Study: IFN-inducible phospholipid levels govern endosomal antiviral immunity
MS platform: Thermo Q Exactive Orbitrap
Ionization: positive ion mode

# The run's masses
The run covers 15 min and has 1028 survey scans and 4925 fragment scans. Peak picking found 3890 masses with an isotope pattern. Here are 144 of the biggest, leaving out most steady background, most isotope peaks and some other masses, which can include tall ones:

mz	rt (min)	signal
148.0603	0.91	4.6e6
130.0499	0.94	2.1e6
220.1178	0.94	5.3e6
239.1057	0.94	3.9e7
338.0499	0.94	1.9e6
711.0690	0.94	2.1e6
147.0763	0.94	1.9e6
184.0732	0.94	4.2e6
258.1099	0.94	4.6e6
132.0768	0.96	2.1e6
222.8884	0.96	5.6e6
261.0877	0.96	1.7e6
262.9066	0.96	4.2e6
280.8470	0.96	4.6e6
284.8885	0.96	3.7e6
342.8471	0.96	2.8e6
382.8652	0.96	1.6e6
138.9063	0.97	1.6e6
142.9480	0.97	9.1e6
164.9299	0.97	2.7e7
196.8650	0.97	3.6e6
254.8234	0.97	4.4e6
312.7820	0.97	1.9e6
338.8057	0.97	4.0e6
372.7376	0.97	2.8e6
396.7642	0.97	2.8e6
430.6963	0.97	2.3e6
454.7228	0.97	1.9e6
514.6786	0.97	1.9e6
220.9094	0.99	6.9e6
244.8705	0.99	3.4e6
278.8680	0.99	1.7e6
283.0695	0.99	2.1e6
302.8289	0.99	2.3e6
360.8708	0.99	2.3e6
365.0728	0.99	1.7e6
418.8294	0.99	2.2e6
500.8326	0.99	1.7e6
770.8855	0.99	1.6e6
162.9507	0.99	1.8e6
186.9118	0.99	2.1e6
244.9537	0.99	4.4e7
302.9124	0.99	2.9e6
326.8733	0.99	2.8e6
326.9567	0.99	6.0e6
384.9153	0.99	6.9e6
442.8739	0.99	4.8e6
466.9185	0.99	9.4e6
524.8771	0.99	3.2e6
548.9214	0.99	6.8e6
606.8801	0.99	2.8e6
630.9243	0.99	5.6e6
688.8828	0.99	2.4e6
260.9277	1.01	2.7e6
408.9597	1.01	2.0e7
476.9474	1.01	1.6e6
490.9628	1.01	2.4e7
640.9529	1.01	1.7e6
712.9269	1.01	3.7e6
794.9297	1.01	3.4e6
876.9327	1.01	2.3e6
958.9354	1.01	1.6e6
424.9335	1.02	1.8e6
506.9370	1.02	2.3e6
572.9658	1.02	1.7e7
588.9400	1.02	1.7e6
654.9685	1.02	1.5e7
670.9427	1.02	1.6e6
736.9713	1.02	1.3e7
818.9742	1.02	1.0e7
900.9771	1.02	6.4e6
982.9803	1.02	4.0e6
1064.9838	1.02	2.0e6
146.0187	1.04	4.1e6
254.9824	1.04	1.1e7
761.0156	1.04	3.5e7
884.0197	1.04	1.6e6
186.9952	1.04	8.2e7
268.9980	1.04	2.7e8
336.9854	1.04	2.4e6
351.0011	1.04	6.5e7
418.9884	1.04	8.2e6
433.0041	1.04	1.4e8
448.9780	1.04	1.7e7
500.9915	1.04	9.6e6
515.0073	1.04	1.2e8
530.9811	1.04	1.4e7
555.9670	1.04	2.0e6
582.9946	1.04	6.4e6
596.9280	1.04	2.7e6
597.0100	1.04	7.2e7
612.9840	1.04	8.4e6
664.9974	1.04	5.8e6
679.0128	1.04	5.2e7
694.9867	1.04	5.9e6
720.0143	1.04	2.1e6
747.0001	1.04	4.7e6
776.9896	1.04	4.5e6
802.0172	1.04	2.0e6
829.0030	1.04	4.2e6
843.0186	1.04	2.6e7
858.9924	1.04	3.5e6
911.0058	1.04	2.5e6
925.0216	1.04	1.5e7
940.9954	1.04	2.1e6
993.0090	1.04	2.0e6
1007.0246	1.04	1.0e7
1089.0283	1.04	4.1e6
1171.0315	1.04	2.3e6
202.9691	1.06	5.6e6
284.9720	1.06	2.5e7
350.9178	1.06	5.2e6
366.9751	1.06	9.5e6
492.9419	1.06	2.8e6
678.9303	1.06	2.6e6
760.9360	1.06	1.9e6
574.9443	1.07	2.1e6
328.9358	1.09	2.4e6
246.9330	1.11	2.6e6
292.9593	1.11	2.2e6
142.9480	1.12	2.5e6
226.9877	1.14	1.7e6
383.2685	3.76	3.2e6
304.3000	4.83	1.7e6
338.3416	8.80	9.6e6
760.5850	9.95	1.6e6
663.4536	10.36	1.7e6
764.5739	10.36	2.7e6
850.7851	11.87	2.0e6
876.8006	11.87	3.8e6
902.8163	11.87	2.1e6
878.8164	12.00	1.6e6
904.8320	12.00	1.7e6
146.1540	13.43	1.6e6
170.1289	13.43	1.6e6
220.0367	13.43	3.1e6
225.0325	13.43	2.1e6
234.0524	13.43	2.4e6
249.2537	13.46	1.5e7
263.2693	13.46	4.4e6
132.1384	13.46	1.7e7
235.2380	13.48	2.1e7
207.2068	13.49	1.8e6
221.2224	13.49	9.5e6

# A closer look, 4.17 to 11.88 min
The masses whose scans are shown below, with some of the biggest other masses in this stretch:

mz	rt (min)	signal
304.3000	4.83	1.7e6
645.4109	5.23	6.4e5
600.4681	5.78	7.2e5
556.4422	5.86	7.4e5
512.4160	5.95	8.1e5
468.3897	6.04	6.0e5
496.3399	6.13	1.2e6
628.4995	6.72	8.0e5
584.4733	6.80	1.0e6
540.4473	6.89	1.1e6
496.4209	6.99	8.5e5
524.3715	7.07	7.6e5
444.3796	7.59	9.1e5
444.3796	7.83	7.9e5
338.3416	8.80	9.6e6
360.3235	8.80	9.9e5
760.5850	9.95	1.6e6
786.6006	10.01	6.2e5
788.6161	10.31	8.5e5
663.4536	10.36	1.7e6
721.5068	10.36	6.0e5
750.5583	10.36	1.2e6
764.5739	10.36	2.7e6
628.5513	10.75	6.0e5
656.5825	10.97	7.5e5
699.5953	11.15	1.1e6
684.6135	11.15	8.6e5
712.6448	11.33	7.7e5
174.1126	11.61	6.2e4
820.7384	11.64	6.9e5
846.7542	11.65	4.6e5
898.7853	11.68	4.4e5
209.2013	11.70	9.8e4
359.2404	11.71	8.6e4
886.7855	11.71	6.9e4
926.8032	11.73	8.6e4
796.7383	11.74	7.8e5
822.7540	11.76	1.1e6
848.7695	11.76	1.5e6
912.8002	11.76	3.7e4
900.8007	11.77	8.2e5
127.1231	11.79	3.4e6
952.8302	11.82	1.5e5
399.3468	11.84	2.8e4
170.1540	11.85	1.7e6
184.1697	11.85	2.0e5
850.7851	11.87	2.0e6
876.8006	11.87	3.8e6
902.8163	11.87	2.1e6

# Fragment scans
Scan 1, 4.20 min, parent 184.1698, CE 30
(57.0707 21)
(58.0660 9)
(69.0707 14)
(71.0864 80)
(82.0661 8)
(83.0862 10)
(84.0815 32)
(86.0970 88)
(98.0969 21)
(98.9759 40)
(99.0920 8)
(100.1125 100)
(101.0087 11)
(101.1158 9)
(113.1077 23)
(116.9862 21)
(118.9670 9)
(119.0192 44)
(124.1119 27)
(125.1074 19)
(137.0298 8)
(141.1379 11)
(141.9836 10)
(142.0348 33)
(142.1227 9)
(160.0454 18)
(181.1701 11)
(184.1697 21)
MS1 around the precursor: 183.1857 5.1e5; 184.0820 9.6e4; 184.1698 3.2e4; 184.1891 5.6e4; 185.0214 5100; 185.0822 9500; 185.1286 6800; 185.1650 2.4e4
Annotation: Likely formula C11H21NO ([M+H]+, ion C11H22NO+). The spectrum may be mixed.
Annotated peaks: 184.1697: precursor | 142.1227: C8H16NO+ loss of C3H6 | 124.1119: C8H14N+ loss of C3H8O | 100.1125: C6H14N+ loss of C5H8O | 98.0969: C6H12N+ loss of C5H10O | 86.0970: C5H12N+ loss of C6H10O | 84.0815: C5H10N+ | 83.0862: C6H11+ | 82.0661: C5H8N+ | 71.0864: C5H11+ | 69.0707: C5H9+ | 58.0660: C3H8N+ | 57.0707: C4H9+

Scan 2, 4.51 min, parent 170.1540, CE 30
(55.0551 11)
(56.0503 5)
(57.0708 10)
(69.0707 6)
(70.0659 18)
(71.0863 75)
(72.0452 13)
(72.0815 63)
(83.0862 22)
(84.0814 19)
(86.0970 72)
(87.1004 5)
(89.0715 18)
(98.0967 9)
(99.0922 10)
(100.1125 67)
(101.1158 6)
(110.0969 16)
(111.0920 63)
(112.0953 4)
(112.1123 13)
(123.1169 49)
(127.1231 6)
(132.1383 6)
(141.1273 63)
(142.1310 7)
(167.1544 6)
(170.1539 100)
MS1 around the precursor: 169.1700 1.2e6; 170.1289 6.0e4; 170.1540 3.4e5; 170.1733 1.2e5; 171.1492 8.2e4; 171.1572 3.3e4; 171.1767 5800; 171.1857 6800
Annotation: Likely formula C10H19NO ([M+H]+, ion C10H20NO+).
Annotated peaks: 170.1539: precursor | 141.1273: C9H17O+ loss of CH3N | 132.1383: C7H18NO+ loss of C3H2 | 123.1169: C9H15+ loss of CH5NO | 112.1123: C7H14N+ loss of C3H6O | 110.0969: C7H12N+ loss of C3H8O | 100.1125: C6H14N+ loss of C4H6O | 98.0967: C6H12N+ loss of C4H8O | 86.0970: C5H12N+ loss of C5H8O | 84.0814: C5H10N+ loss of C5H10O | 83.0862: C6H11+ loss of C4H9NO | 72.0815: C4H10N+ loss of C6H10O | 72.0452: C3H6NO+ loss of C7H14 | 71.0863: C5H11+ loss of C5H9NO | 70.0659: C4H8N+ | 69.0707: C5H9+ | 57.0708: C4H9+ | 56.0503: C3H6N+ | 55.0551: C4H7+

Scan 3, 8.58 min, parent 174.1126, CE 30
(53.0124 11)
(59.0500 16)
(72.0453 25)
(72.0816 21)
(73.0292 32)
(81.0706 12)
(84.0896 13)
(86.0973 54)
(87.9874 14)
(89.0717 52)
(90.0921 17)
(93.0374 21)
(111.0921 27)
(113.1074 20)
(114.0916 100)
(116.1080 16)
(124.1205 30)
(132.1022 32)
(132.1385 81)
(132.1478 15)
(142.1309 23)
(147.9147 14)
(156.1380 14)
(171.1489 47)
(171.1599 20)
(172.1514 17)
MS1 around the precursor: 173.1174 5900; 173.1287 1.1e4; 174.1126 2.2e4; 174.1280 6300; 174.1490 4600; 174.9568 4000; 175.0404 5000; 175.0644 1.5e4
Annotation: Likely formula C8H15NO3 ([M+H]+, ion C8H16NO3+). Some main peaks are unassigned, so the spectrum may be mixed.

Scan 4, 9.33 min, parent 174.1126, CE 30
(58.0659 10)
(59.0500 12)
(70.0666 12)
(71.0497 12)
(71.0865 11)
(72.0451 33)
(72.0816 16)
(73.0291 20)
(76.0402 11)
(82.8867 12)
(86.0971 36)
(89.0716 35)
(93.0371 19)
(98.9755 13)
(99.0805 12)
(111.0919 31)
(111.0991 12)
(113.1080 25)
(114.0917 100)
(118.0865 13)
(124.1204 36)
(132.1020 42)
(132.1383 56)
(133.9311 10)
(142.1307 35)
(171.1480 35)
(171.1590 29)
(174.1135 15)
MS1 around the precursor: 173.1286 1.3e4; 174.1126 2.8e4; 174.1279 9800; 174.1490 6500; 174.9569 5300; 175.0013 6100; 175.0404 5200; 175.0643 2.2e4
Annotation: Likely formula C8H15NO3 ([M+H]+, ion C8H16NO3+).

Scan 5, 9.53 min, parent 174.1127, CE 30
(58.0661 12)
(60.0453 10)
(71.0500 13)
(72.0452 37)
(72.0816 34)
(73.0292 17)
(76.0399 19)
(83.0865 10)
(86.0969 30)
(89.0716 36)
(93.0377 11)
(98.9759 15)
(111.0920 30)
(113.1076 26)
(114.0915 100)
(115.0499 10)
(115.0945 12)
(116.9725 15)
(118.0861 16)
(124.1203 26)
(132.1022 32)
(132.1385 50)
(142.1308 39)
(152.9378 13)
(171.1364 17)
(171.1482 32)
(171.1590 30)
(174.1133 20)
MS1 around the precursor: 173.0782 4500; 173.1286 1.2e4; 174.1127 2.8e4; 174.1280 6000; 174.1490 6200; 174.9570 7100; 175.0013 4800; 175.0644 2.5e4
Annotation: Likely formula C8H15NO3 ([M+H]+, ion C8H16NO3+).

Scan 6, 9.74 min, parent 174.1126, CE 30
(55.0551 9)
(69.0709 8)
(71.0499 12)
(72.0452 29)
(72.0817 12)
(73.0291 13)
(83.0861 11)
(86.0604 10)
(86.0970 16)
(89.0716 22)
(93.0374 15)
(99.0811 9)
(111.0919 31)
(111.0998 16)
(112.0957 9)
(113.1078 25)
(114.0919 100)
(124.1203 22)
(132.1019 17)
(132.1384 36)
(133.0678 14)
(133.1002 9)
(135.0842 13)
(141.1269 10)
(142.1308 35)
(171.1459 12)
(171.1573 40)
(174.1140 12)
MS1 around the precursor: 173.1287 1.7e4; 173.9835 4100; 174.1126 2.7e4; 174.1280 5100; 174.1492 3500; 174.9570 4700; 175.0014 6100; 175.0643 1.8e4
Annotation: Likely formula C8H15NO3 ([M+H]+, ion C8H16NO3+). Some main peaks are unassigned, so the spectrum may be mixed.

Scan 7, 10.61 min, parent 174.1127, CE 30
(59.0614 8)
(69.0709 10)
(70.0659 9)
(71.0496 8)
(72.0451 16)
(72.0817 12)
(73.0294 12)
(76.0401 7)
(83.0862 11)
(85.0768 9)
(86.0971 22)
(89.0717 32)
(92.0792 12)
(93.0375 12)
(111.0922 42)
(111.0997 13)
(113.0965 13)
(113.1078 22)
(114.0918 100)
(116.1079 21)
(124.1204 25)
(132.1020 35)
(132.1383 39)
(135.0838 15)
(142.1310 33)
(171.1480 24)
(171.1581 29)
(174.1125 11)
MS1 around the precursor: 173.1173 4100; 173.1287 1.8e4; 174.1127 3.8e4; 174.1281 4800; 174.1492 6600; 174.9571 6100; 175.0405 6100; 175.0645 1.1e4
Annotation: Likely formula C8H15NO3 ([M+H]+, ion C8H16NO3+). Some main peaks are unassigned, so the spectrum may be mixed.

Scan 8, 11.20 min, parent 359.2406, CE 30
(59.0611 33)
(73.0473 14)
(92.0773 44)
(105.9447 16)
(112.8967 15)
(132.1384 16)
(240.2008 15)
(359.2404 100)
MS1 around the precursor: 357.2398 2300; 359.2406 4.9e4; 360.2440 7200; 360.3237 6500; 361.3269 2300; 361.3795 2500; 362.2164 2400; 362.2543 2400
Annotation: Ion formula probably C17H36NaO6+. This ion alone may not settle the call. Some main peaks are unassigned, so the spectrum may be mixed.

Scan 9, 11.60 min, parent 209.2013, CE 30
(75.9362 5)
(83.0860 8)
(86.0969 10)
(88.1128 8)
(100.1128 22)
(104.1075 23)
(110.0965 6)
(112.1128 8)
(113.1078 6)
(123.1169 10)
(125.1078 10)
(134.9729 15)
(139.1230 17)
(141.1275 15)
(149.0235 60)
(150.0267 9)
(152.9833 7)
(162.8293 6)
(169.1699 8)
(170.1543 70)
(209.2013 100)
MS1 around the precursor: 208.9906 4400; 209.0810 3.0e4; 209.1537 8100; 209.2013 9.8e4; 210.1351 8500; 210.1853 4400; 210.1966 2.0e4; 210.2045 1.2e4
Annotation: Ion formula probably C13H25N2+. The call may need more than this one scan. Some main peaks are unassigned, so the spectrum may be mixed.

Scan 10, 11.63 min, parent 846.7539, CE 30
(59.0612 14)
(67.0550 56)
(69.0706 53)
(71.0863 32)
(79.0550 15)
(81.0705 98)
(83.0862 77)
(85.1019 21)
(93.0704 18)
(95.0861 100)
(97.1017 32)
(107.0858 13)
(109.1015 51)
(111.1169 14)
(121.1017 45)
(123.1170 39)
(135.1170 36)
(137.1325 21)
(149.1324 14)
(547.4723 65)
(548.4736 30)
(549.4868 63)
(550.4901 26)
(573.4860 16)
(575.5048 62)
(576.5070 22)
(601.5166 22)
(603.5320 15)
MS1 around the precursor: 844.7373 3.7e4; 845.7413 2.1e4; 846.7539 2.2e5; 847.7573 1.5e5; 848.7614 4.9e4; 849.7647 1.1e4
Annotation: Lipid: TG 50:3 (C53H96O6, [M+NH4]+). Sum composition; the individual chains are not resolved.
Annotated peaks: 575.5048: C37H67O4+ | 149.1324: C11H17+ | 137.1325: C10H17+ | 135.1170: C10H15+ | 123.1170: C9H15+ | 121.1017: C9H13+ | 111.1169: C8H15+ | 109.1015: C8H13+ | 107.0858: C8H11+ | 97.1017: C7H13+ | 95.0861: C7H11+ | 93.0704: C7H9+ | 85.1019: C6H13+ | 83.0862: C6H11+ | 81.0705: C6H9+ | 79.0550: C6H7+ | 71.0863: C5H11+ | 69.0706: C5H9+ | 67.0550: C5H7+

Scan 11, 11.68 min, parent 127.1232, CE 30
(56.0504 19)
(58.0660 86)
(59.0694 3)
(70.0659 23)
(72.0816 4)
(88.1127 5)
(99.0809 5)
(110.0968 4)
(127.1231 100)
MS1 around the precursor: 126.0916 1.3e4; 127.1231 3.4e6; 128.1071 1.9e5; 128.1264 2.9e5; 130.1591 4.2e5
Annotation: Likely formula C7H14N2 ([M+H]+, ion C7H15N2+).
Annotated peaks: 127.1231: precursor | 110.0968: C7H12N+ loss of NH3 | 88.1127: C5H14N+ loss of C2HN | 72.0816: C4H10N+ loss of C3H5N | 70.0659: C4H8N+ loss of C3H7N | 58.0660: C3H8N+ loss of C4H7N | 56.0504: C3H6N+ loss of C4H9N

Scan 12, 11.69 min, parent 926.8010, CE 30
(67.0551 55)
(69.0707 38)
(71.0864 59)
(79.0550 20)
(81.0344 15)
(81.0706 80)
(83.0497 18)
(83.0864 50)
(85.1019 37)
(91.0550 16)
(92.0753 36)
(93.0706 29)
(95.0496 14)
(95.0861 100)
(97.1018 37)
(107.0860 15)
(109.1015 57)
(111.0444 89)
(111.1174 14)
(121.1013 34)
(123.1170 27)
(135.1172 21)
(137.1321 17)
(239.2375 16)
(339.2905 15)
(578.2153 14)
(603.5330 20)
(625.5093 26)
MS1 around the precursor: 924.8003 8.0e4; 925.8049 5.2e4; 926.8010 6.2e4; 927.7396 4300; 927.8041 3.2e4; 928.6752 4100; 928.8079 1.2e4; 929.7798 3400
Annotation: Ion formula probably C55H108NO9+.
Annotated peaks: 339.2905: C21H39O3+ | 239.2375: C16H31O+ | 137.1321: C10H17+ | 135.1172: C10H15+ | 123.1170: C9H15+ | 121.1013: C9H13+ | 111.1174: C8H15+ | 111.0444: C6H7O2+ | 109.1015: C8H13+ | 107.0860: C8H11+ | 97.1018: C7H13+ | 95.0861: C7H11+ | 95.0496: C6H7O+ | 93.0706: C7H9+ | 91.0550: C7H7+ | 85.1019: C6H13+ | 83.0864: C6H11+ | 83.0497: C5H7O+ | 81.0706: C6H9+ | 81.0344: C5H5O+ | 79.0550: C6H7+ | 71.0864: C5H11+ | 69.0707: C5H9+ | 67.0551: C5H7+

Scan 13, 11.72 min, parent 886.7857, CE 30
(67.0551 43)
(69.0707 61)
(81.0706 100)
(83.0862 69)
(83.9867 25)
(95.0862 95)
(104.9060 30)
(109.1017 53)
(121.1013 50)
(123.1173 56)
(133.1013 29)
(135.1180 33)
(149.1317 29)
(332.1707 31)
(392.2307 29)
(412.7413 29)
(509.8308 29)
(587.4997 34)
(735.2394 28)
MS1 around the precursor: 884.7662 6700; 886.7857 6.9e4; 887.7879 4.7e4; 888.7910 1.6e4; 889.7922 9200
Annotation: Ion formula probably C56H104NO6+.
Annotated peaks: 135.1180: C10H15+ | 133.1013: C10H13+ | 123.1173: C9H15+ | 121.1013: C9H13+ | 109.1017: C8H13+ | 95.0862: C7H11+ | 83.0862: C6H11+ | 81.0706: C6H9+ | 69.0707: C5H9+ | 67.0551: C5H7+

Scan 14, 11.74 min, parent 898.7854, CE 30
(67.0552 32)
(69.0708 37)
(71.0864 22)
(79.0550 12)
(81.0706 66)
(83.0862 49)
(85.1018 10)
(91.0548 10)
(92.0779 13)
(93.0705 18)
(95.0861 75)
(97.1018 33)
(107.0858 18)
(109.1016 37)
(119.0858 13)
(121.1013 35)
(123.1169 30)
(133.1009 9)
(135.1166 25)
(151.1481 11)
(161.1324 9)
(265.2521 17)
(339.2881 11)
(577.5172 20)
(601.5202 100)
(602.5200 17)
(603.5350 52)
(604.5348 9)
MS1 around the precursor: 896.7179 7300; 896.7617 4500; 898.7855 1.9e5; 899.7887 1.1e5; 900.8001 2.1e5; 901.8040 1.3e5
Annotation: Ion formula probably C57H104NO6+.
Annotated peaks: 601.5202: C39H69O4+ | 161.1324: C12H17+ | 151.1481: C11H19+ | 135.1166: C10H15+ | 133.1009: C10H13+ | 123.1169: C9H15+ | 121.1013: C9H13+ | 119.0858: C9H11+ | 109.1016: C8H13+ | 107.0858: C8H11+ | 97.1018: C7H13+ | 95.0861: C7H11+ | 93.0705: C7H9+ | 91.0548: C7H7+ | 85.1018: C6H13+ | 83.0862: C6H11+ | 81.0706: C6H9+ | 79.0550: C6H7+ | 71.0864: C5H11+ | 69.0708: C5H9+ | 67.0552: C5H7+

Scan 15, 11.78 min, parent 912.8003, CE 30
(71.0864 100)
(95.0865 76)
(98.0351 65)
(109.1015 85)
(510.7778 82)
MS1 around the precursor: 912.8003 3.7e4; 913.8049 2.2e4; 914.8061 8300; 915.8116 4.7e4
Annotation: Ion formula probably C58H106NO6+.
Annotated peaks: 109.1015: C8H13+ | 95.0865: C7H11+ | 71.0864: C5H11+

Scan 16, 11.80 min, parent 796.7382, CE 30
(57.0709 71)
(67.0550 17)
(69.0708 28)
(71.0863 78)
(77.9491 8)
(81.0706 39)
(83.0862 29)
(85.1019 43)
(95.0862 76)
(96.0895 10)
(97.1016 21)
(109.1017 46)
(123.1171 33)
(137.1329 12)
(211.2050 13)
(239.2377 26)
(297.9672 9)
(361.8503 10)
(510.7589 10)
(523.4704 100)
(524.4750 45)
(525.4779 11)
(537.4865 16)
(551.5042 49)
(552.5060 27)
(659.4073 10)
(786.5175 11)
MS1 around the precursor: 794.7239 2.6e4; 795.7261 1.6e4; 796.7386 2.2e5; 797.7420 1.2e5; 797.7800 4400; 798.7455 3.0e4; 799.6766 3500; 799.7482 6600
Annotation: Ion formula C49H98NO6+; adduct and structure open. Likely class: Glycerolipids.
Annotated peaks: 551.5042: C35H67O4+ | 239.2377: C16H31O+ | 137.1329: C10H17+ | 123.1171: C9H15+ | 109.1017: C8H13+ | 97.1016: C7H13+ | 95.0862: C7H11+ | 85.1019: C6H13+ | 83.0862: C6H11+ | 81.0706: C6H9+ | 71.0863: C5H11+ | 69.0708: C5H9+ | 67.0550: C5H7+ | 57.0709: C4H9+

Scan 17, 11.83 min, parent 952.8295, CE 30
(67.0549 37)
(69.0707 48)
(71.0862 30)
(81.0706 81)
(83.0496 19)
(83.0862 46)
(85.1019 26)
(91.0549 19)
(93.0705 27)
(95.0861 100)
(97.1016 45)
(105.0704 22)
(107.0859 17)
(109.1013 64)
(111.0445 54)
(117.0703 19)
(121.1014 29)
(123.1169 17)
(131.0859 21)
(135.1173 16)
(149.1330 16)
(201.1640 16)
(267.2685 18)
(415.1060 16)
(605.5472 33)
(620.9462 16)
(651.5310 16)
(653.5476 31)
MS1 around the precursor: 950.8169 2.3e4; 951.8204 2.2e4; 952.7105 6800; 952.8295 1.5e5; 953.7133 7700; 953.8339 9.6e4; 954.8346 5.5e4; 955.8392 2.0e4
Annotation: Likely formula C61H106O6 ([M+NH4]+, ion C61H110NO6+). A better scan would help confirm this.
Annotated peaks: 267.2685: C18H35O+ | 201.1640: C15H21+ | 149.1330: C11H17+ | 135.1173: C10H15+ | 131.0859: C10H11+ | 123.1169: C9H15+ | 121.1014: C9H13+ | 117.0703: C9H9+ | 111.0445: C6H7O2+ | 109.1013: C8H13+ | 107.0859: C8H11+ | 105.0704: C8H9+ | 97.1016: C7H13+ | 95.0861: C7H11+ | 93.0705: C7H9+ | 91.0549: C7H7+ | 85.1019: C6H13+ | 83.0862: C6H11+ | 83.0496: C5H7O+ | 81.0706: C6H9+ | 71.0862: C5H11+ | 69.0707: C5H9+ | 67.0549: C5H7+

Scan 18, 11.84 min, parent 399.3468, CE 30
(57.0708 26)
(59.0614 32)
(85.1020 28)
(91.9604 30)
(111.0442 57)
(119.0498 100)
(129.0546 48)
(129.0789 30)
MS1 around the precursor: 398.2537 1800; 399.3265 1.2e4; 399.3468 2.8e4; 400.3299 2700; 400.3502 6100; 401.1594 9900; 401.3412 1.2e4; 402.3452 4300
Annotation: Ion formula probably C24H47O4+. Likely class: Fatty Acyls.
Annotated peaks: 129.0546: C6H9O3+ | 119.0498: C8H7O+ | 111.0442: C6H7O2+ | 85.1020: C6H13+ | 57.0708: C4H9+
Candidates for C24H46O4 [M+H]+, with the chance of each: bis(7-methyloctyl) hexanedioate, CC(C)CCCCCCOC(=O)CCCCC(=O)OCCCCCCC(C)C: 0.13 | 6-(16-methylheptadecoxy)-6-oxohexanoic acid, CC(C)CCCCCCCCCCCCCCCOC(=O)CCCCC(=O)O: 0.06 | 6-octadecoxy-6-oxohexanoic acid, CCCCCCCCCCCCCCCCCCOC(=O)CCCCC(=O)O: 0.05 | 1-O-[(3R)-3-ethylheptyl] 6-O-(3-propylhexyl) hexanedioate, CCCCC(CC)CCOC(=O)CCCCC(=O)OCCC(CCC)CCC: 0.05 | 6-O-(6-methylheptyl) 1-O-(8-methylnonyl) hexanedioate, CC(C)CCCCCCCOC(=O)CCCCC(=O)OCCCCCC(C)C: 0.04 | something else: 0.67

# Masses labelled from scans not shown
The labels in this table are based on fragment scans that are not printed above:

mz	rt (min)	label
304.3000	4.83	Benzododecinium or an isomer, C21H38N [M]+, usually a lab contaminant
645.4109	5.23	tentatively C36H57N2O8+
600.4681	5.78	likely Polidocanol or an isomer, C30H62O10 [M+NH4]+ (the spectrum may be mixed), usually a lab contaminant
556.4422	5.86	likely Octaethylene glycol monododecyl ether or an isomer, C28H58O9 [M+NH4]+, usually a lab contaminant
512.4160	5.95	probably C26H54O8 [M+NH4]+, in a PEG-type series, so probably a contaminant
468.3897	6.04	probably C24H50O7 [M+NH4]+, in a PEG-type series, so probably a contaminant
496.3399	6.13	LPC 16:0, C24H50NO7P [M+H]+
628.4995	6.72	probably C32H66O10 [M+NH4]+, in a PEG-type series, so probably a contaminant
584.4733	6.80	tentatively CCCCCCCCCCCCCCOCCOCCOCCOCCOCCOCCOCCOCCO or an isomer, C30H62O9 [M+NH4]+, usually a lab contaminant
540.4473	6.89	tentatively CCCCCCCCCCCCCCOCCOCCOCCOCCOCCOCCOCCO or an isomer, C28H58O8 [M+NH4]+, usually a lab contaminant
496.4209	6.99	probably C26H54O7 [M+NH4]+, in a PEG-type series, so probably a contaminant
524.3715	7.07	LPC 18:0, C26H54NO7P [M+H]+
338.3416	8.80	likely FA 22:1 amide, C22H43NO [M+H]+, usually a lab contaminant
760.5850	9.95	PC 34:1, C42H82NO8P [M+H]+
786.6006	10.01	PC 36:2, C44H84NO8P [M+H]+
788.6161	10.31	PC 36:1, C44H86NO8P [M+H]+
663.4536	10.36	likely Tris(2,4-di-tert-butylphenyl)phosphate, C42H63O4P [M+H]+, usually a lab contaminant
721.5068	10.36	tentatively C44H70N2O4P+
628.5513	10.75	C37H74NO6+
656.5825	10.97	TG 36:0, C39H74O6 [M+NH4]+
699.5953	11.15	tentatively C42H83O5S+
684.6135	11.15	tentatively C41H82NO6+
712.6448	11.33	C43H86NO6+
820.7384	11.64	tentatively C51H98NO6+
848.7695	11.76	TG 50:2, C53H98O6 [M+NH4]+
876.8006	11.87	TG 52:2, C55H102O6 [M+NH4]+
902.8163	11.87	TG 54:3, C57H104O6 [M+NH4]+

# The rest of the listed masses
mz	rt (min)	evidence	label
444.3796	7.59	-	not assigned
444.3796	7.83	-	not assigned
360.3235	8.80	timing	probably [M+Na]+ of the molecule that gives 338.3416 (likely FA 22:1 amide), usually a lab contaminant
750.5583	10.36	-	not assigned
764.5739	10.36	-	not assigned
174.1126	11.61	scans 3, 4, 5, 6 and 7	probably C8H15NO3 [M+H]+ (the spectrum may be mixed)
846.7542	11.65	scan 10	TG 50:3, C53H96O6 [M+NH4]+
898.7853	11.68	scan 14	tentatively C57H104NO6+
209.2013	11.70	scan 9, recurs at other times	tentatively C13H25N2+ (the spectrum may be mixed) (perhaps background, or a peak's tail)
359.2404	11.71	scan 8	tentatively C17H36NaO6+ (the spectrum may be mixed)
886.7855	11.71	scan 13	tentatively C56H104NO6+
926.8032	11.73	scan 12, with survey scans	probably an isotope peak of 924.7993, and not the ion that its scan alone suggests
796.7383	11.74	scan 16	C49H98NO6+
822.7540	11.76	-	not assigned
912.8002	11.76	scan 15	tentatively C58H106NO6+
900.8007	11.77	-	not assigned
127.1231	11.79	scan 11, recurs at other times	probably C7H14N2 [M+H]+ (perhaps background, or a peak's tail)
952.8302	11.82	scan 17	probably C61H106O6 [M+NH4]+
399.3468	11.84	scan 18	tentatively C24H47O4+
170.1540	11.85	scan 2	probably C10H19NO [M+H]+
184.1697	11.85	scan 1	probably C11H21NO [M+H]+ (the spectrum may be mixed)
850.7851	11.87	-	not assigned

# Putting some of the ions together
- At 8.80 min, 2 masses probably come from one molecule, likely FA 22:1 amide (C22H43NO), usually a lab contaminant: 338.3416 [M+H]+ and 360.3235 [M+Na]+.